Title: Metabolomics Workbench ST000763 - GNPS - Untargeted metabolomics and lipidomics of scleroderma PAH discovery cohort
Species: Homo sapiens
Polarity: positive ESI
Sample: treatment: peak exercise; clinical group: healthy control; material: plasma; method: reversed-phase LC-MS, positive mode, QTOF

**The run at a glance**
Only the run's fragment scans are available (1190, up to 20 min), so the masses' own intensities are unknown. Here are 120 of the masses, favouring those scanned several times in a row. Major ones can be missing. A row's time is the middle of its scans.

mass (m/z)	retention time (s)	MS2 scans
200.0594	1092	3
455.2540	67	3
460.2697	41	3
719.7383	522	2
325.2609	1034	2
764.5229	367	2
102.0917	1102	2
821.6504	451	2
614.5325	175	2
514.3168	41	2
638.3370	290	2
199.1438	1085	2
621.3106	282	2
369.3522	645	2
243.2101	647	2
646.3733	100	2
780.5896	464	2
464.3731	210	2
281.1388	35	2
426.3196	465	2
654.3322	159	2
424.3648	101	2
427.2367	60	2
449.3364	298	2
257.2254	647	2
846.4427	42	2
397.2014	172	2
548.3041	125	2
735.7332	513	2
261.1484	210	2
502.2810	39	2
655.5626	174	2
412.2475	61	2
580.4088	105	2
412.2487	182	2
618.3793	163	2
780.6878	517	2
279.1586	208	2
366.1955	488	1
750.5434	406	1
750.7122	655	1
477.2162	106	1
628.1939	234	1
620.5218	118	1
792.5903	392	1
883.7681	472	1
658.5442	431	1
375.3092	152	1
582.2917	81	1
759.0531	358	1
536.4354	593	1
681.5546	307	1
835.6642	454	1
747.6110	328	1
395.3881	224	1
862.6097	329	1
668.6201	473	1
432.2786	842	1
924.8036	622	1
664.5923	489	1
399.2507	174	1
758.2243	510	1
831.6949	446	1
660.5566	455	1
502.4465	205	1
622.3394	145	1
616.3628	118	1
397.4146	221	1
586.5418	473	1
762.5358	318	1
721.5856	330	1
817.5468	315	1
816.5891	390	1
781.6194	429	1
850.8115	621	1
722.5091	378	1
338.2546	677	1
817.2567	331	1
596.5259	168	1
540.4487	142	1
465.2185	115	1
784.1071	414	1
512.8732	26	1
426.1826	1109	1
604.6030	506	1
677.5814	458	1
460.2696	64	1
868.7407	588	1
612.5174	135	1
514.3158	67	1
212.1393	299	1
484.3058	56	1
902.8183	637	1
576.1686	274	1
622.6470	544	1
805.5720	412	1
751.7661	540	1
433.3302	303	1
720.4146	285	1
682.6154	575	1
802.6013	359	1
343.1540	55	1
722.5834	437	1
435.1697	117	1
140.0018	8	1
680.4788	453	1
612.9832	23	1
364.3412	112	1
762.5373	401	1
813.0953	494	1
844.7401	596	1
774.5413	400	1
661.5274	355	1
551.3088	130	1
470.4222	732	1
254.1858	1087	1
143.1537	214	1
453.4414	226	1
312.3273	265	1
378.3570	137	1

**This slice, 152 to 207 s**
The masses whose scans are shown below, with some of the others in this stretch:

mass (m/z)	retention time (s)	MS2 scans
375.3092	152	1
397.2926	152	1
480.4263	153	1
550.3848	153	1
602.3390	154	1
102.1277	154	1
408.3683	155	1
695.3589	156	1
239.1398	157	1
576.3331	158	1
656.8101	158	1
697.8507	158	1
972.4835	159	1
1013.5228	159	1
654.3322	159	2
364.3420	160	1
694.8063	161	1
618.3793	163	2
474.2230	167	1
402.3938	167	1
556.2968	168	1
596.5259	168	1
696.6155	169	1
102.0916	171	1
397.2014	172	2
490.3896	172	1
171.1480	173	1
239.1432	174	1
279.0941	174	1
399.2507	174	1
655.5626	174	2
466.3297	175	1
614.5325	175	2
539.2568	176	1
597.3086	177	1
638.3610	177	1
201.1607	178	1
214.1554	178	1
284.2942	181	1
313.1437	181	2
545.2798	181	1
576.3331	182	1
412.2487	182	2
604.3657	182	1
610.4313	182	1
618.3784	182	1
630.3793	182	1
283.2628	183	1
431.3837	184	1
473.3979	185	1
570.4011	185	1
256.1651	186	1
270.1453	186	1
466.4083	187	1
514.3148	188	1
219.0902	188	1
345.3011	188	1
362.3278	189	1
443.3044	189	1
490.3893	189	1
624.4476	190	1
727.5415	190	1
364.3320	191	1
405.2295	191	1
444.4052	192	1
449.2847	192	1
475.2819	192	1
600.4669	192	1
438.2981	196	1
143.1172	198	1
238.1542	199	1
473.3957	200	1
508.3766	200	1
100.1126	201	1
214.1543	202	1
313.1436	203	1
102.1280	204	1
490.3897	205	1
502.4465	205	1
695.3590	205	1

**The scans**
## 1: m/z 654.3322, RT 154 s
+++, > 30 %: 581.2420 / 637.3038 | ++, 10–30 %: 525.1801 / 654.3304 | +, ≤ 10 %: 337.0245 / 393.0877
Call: Best ion formula, uncertain: C33H54NO8P2+.
Fragment ions:
- 525.1801 C25H35O8P2+
- 581.2420 C29H43O8P2+
- 637.3038 C33H51O8P2+
- 654.3304 C33H54NO8P2+ (precursor)
Possible structures for C33H50O8P2 [M+NH4]+ (probability):
- CC(C)(C)c1ccc(OP2(=O)OCC3(CO2)COP(=O)(Oc2ccc(C(C)(C)C)cc2C(C)(C)C)OC3)c(C(C)(C)C)c1 0.38
- something else 0.62

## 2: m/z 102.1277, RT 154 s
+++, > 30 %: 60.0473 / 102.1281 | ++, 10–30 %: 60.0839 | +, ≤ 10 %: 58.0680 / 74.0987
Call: Best ion formula, uncertain: C6H16N+.

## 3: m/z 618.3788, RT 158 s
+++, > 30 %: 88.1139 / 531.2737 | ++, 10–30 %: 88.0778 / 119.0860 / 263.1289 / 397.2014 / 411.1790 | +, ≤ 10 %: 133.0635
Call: Best ion formula, uncertain: C29H58NNaO9P+. Another ion of the same compound would help confirm this.
Fragment ions:
- 119.0860 C9H11+
- 133.0635 C7H10NaO+
- 263.1289 C15H19O4+
- 397.2014 C17H34O8P+
- 531.2737 C24H45NaO9P+

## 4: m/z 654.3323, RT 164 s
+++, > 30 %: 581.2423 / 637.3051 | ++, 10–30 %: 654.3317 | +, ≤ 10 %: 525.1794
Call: [M+NH4]+ of C33H50O8P2; best candidate, uncertain: CC(C)(C)c1ccc(OP2(=O)OCC3(CO2)COP(=O)(Oc2ccc(C(C)(C)C)cc2C(C)(C)C)OC3)c(C(C)(C)C)c1.
Fragment ions:
- 525.1794 C25H35O8P2+
- 581.2423 C29H43O8P2+
- 637.3051 C33H51O8P2+
- 654.3317 C33H54NO8P2+ (precursor)
Possible structures for C33H50O8P2 [M+NH4]+ (probability):
- CC(C)(C)c1ccc(OP2(=O)OCC3(CO2)COP(=O)(Oc2ccc(C(C)(C)C)cc2C(C)(C)C)OC3)c(C(C)(C)C)c1 0.63
- something else 0.37

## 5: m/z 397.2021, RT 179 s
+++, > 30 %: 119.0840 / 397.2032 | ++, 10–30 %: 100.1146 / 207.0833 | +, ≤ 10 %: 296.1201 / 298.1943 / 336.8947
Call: Composition C24H29O5+; not identified further. A better scan would help confirm this.

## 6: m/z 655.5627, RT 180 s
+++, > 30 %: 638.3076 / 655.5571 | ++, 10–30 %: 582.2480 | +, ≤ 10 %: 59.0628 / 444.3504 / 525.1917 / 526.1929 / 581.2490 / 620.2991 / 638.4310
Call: Composition C38H75N2O6+; not identified further. Another ion of the same compound would help confirm this.

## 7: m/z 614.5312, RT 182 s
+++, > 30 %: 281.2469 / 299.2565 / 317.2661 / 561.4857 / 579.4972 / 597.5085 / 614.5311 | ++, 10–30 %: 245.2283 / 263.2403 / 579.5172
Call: Likely formula C36H68O6 ([M+NH4]+, ion C36H72NO6+).
Fragment ions:
- 245.2283 C18H29+
- 281.2469 C18H33O2+
- 299.2565 C18H35O3+
- 561.4857 C36H65O4+
- 579.4972 C36H67O5+
- 597.5085 C36H69O6+
- 614.5311 C36H72NO6+ (precursor)

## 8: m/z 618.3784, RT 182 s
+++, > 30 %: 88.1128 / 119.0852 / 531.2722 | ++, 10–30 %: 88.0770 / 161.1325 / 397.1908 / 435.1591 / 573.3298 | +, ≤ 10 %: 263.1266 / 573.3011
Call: By mass alone: 88.1128 C5H14N+, 88.0770 C4H10NO+.

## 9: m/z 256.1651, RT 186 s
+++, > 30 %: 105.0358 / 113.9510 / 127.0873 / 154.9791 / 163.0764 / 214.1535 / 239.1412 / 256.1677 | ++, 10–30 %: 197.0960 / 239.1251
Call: Best ion formula, uncertain: C12H22N3O3+.
Fragment ions:
- 127.0873 C6H11N2O+
- 163.0764 C10H11O2+
- 214.1535 C10H20N3O2+
- 239.1412 C12H19N2O3+
- 256.1677 C12H22N3O3+ (precursor)

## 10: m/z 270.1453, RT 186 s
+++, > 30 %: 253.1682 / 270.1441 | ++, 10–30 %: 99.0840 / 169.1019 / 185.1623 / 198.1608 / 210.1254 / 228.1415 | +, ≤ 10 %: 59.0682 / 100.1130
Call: Precursor loses C2H4O2 to 210.1254. By mass alone: 100.1130 C6H14N+.

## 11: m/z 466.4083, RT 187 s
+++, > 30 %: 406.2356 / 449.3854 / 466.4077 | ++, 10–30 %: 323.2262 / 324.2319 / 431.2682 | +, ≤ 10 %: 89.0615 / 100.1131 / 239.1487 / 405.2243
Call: Best ion formula, uncertain: C25H56NO6+. Some main peaks are unassigned, so the spectrum may be mixed.

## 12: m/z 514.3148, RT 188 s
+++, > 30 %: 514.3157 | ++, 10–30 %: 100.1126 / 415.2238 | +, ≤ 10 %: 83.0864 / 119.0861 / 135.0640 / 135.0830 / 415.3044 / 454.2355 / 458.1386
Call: By mass alone: 119.0861 C9H11+, 100.1126 C6H14N+, 83.0864 C6H11+. Tentative formulas, best first: C28H45NNaO6+, score 0.09.

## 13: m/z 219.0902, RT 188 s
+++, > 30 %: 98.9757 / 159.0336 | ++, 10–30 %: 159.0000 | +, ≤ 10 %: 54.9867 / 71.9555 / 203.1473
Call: Reads as metal adduct ion.

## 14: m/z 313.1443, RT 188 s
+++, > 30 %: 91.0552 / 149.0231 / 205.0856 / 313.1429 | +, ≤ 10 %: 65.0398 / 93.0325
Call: Likely Benzyl butyl phthalate, CCCCOC(=O)c1ccccc1C(=O)OCc1ccccc1 or a close isomer (C19H20O4, [M+H]+).
Fragment ions:
- 65.0398 C5H5+
- 91.0552 C7H7+
- 149.0231 C8H5O3+
- 205.0856 C12H13O3+
- 313.1429 C19H21O4+ (precursor)
Possible structures for C19H20O4 [M+H]+ (probability):
- Benzyl butyl phthalate, CCCCOC(=O)c1ccccc1C(=O)OCc1ccccc1 0.45
- something else 0.55

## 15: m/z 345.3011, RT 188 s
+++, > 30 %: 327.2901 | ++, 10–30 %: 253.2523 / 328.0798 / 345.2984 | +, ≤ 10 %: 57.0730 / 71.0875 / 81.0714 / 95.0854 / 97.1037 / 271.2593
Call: A weak lead: MG 17:0, C20H40O4, [M+H]+.
Fragment ions:
- 95.0854 C7H11+
- 253.2523 C17H33O+
- 327.2901 C20H39O3+
- 345.2984 C20H41O4+ (precursor)

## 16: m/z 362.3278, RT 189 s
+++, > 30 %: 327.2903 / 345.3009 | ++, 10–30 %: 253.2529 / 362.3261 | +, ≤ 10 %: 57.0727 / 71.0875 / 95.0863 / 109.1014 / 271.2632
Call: Appears at about the same time as scan 15, and together they fit one molecule, C20H40O4, as [M+H]+ there and [M+NH4]+ here. Probably MG 17:0, C20H40O4, as [M+NH4]+.
Fragment ions:
- 95.0863 C7H11+
- 253.2529 C17H33O+
- 271.2632 C17H35O2+
- 327.2903 C20H39O3+
- 345.3009 C20H41O4+
- 362.3261 C20H44NO4+ (precursor)

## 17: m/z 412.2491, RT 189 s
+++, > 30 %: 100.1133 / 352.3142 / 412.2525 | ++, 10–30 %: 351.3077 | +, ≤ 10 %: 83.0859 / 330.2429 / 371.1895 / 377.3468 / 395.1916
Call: By mass alone: 100.1133 C6H14N+, 83.0859 C6H11+.

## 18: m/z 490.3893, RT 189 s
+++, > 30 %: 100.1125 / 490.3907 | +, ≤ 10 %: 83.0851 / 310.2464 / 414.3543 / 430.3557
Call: Likely formula C30H51NO4 ([M+H]+, ion C30H52NO4+).
Fragment ions:
- 83.0851 C6H11+
- 100.1125 C6H14N+
- 490.3907 C30H52NO4+ (precursor)

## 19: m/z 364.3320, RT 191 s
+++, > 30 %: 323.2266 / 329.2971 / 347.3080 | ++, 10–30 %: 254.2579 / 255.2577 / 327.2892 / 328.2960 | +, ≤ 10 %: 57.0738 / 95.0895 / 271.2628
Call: Precursor loses NH3 to 347.3080, H2O + NH3 to 329.2971.

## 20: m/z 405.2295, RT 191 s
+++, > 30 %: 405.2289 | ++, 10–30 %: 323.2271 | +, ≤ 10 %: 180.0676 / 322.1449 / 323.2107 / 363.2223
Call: Tentative formulas, best first: C24H29N4O2+, score 0.29.

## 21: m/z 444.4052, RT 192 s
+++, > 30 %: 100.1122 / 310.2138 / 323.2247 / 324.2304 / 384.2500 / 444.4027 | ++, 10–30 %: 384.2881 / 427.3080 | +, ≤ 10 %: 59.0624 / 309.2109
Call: By mass alone: 100.1122 C6H14N+.

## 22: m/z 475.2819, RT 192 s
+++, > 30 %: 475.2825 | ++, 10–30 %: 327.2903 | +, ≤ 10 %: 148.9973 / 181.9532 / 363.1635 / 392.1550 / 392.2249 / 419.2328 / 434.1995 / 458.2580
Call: Best ion formula, uncertain: C22H45NaO7P+. Another ion of the same compound would help confirm this.

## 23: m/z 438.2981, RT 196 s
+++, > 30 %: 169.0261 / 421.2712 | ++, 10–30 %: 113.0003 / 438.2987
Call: Precursor loses NH3 to 421.2712. Tentative formulas, best first: C21H45NO6P+, score 0.74. If C21H45NO6P+: assigned product ions: 421.2712 C21H42O6P+, 169.0261 C4H10O5P+, 113.0003 CH6O4P+.

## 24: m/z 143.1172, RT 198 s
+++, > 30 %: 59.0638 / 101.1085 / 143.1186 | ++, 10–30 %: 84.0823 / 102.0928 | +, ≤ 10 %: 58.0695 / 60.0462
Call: Likely formula C7H14N2O ([M+H]+, ion C7H15N2O+).
Fragment ions:
- 84.0823 C5H10N+
- 101.1085 C5H13N2+
- 102.0928 C5H12NO+
- 143.1186 C7H15N2O+ (precursor)

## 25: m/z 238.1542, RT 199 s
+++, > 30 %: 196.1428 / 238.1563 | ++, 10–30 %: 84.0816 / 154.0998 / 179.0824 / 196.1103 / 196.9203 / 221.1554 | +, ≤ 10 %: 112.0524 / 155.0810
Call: Precursor loses C2H2O to 196.1428. By mass alone: 84.0816 C5H10N+.

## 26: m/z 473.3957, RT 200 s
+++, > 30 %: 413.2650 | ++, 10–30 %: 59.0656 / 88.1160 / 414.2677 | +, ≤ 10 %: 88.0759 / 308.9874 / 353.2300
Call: Best ion formula, uncertain: C29H54NaO3+. Another ion of the same compound would help confirm this.

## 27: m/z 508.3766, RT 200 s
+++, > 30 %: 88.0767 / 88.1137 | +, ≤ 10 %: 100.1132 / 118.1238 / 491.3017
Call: Best ion formula, uncertain: C28H55KNO4+. Another ion of the same compound would help confirm this.
Fragment ions:
- 88.0767 C4H10NO+
- 88.1137 C5H14N+
- 100.1132 C6H14N+
- 118.1238 C6H16NO+

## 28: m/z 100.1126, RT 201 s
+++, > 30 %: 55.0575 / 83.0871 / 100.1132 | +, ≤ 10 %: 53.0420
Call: Composition C6H14N+; not identified further.

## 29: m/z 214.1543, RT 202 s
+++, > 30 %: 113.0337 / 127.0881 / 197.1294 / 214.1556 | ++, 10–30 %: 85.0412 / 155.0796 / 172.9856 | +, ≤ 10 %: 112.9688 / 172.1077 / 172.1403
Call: Best ion formula, uncertain: C10H20N3O2+.
Fragment ions:
- 85.0412 C3H5N2O+
- 113.0337 C4H5N2O2+
- 127.0881 C6H11N2O+
- 172.1077 C7H14N3O2+
- 197.1294 C10H17N2O2+
- 214.1556 C10H20N3O2+ (precursor)

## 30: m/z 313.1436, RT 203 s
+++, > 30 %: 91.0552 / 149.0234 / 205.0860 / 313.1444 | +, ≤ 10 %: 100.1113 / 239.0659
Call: Likely Benzyl butyl phthalate, CCCCOC(=O)c1ccccc1C(=O)OCc1ccccc1 or a close isomer (C19H20O4, [M+H]+).
Fragment ions:
- 91.0552 C7H7+
- 149.0234 C8H5O3+
- 205.0860 C12H13O3+
- 313.1444 C19H21O4+ (precursor)
Possible structures for C19H20O4 [M+H]+ (probability):
- Benzyl butyl phthalate, CCCCOC(=O)c1ccccc1C(=O)OCc1ccccc1 0.45
- something else 0.55

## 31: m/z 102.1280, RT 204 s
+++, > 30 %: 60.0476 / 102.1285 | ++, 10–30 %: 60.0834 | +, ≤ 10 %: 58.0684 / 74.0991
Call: Best ion formula, uncertain: C6H16N+.

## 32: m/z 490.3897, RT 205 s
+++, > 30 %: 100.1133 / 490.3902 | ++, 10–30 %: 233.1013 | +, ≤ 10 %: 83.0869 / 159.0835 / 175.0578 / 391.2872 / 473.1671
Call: Best ion formula, uncertain: C30H52NO4+.
Fragment ions:
- 83.0869 C6H11+
- 100.1133 C6H14N+
- 391.2872 C24H39O4+
- 490.3902 C30H52NO4+ (precursor)

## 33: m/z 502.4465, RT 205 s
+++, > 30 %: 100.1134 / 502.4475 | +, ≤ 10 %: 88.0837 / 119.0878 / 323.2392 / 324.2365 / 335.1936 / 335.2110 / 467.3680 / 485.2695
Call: By mass alone: 100.1134 C6H14N+. Tentative formulas, best first: C29H60NO5+, score 0.24.

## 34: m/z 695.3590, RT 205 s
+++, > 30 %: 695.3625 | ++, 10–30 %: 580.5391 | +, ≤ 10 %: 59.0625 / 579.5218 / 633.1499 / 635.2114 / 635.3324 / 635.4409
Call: Best ion formula, uncertain: C35H57N2O8P2+. Another ion of the same compound would help confirm this.

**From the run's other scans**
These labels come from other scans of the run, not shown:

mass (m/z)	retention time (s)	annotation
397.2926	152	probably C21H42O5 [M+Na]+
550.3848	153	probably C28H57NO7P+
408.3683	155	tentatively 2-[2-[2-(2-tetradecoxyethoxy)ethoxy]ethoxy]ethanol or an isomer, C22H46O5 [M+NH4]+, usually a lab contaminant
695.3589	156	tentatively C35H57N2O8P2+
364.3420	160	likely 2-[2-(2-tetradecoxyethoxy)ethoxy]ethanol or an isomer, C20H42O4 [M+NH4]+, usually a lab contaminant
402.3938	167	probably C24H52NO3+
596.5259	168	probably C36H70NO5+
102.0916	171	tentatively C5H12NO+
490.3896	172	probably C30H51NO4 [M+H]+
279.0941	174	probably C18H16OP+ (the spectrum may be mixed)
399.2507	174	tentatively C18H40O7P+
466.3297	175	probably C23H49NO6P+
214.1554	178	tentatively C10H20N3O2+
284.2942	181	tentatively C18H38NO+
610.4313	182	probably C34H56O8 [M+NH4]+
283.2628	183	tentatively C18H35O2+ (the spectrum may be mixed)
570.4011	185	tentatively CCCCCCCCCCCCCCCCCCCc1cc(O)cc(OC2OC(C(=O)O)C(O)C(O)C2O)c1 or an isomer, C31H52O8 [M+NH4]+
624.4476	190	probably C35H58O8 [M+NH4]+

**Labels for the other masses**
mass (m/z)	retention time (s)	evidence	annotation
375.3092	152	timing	probably [M+H]+ of the molecule that gives 397.2926 (C21H42O5)
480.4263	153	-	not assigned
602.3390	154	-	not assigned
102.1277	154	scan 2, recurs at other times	tentatively C6H16N+ (perhaps background, or a peak's tail)
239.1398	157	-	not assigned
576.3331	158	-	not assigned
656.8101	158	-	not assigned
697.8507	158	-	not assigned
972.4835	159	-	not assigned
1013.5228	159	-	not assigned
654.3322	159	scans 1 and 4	tentatively CC(C)(C)c1ccc(OP2(=O)OCC3(CO2)COP(=O)(Oc2ccc(C(C)(C)C)cc2C(C)(C)C)OC3)c(C(C)(C)C)c1, C33H50O8P2 [M+NH4]+, usually a lab contaminant
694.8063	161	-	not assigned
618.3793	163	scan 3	tentatively C29H58NNaO9P+
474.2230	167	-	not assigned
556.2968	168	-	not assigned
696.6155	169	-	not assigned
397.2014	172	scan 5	probably C24H29O5+
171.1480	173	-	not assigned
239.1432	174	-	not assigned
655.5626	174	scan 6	probably C38H75N2O6+
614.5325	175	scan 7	probably C36H68O6 [M+NH4]+
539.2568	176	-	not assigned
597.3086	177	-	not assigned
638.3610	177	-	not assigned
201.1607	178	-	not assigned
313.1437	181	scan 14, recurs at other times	likely Benzyl butyl phthalate or an isomer, C19H20O4 [M+H]+, usually a lab contaminant (perhaps background, or a peak's tail)
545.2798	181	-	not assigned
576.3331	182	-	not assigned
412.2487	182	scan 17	not assigned
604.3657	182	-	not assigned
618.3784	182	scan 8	not assigned
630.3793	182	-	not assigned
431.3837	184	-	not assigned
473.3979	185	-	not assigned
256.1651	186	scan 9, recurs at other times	tentatively C12H22N3O3+ (perhaps background, or a peak's tail)
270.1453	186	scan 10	not assigned
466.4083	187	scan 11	tentatively C25H56NO6+ (the spectrum may be mixed)
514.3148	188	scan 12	not assigned
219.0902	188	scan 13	probably a metal adduct ion
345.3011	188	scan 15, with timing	probably [M+H]+ of the molecule that gives 362.3278 (likely MG 17:0)
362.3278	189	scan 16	likely MG 17:0, C20H40O4 [M+NH4]+
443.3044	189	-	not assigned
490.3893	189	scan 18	probably C30H51NO4 [M+H]+
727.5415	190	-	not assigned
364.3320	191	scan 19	not assigned
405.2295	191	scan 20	not assigned
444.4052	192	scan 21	not assigned
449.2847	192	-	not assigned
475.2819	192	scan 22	tentatively C22H45NaO7P+
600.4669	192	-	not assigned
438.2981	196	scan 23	not assigned
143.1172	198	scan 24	probably C7H14N2O [M+H]+
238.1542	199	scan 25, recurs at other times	not assigned (perhaps background, or a peak's tail)
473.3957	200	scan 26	tentatively C29H54NaO3+
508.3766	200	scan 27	tentatively C28H55KNO4+
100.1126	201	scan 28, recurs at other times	probably C6H14N+ (perhaps background, or a peak's tail)
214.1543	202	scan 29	tentatively C10H20N3O2+
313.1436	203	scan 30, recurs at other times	likely Benzyl butyl phthalate or an isomer, C19H20O4 [M+H]+, usually a lab contaminant (perhaps background, or a peak's tail)
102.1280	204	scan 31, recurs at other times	tentatively C6H16N+ (perhaps background, or a peak's tail)
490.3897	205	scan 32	tentatively C30H52NO4+
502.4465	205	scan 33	not assigned
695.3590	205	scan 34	tentatively C35H57N2O8P2+

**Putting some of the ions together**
- At 152 s, 2 masses probably come from one molecule, C21H42O5: 397.2926 [M+Na]+ and 375.3092 [M+H]+.
- At 189 s, 2 masses probably come from one molecule, likely MG 17:0 (C20H40O4): 362.3278 [M+NH4]+ and 345.3011 [M+H]+.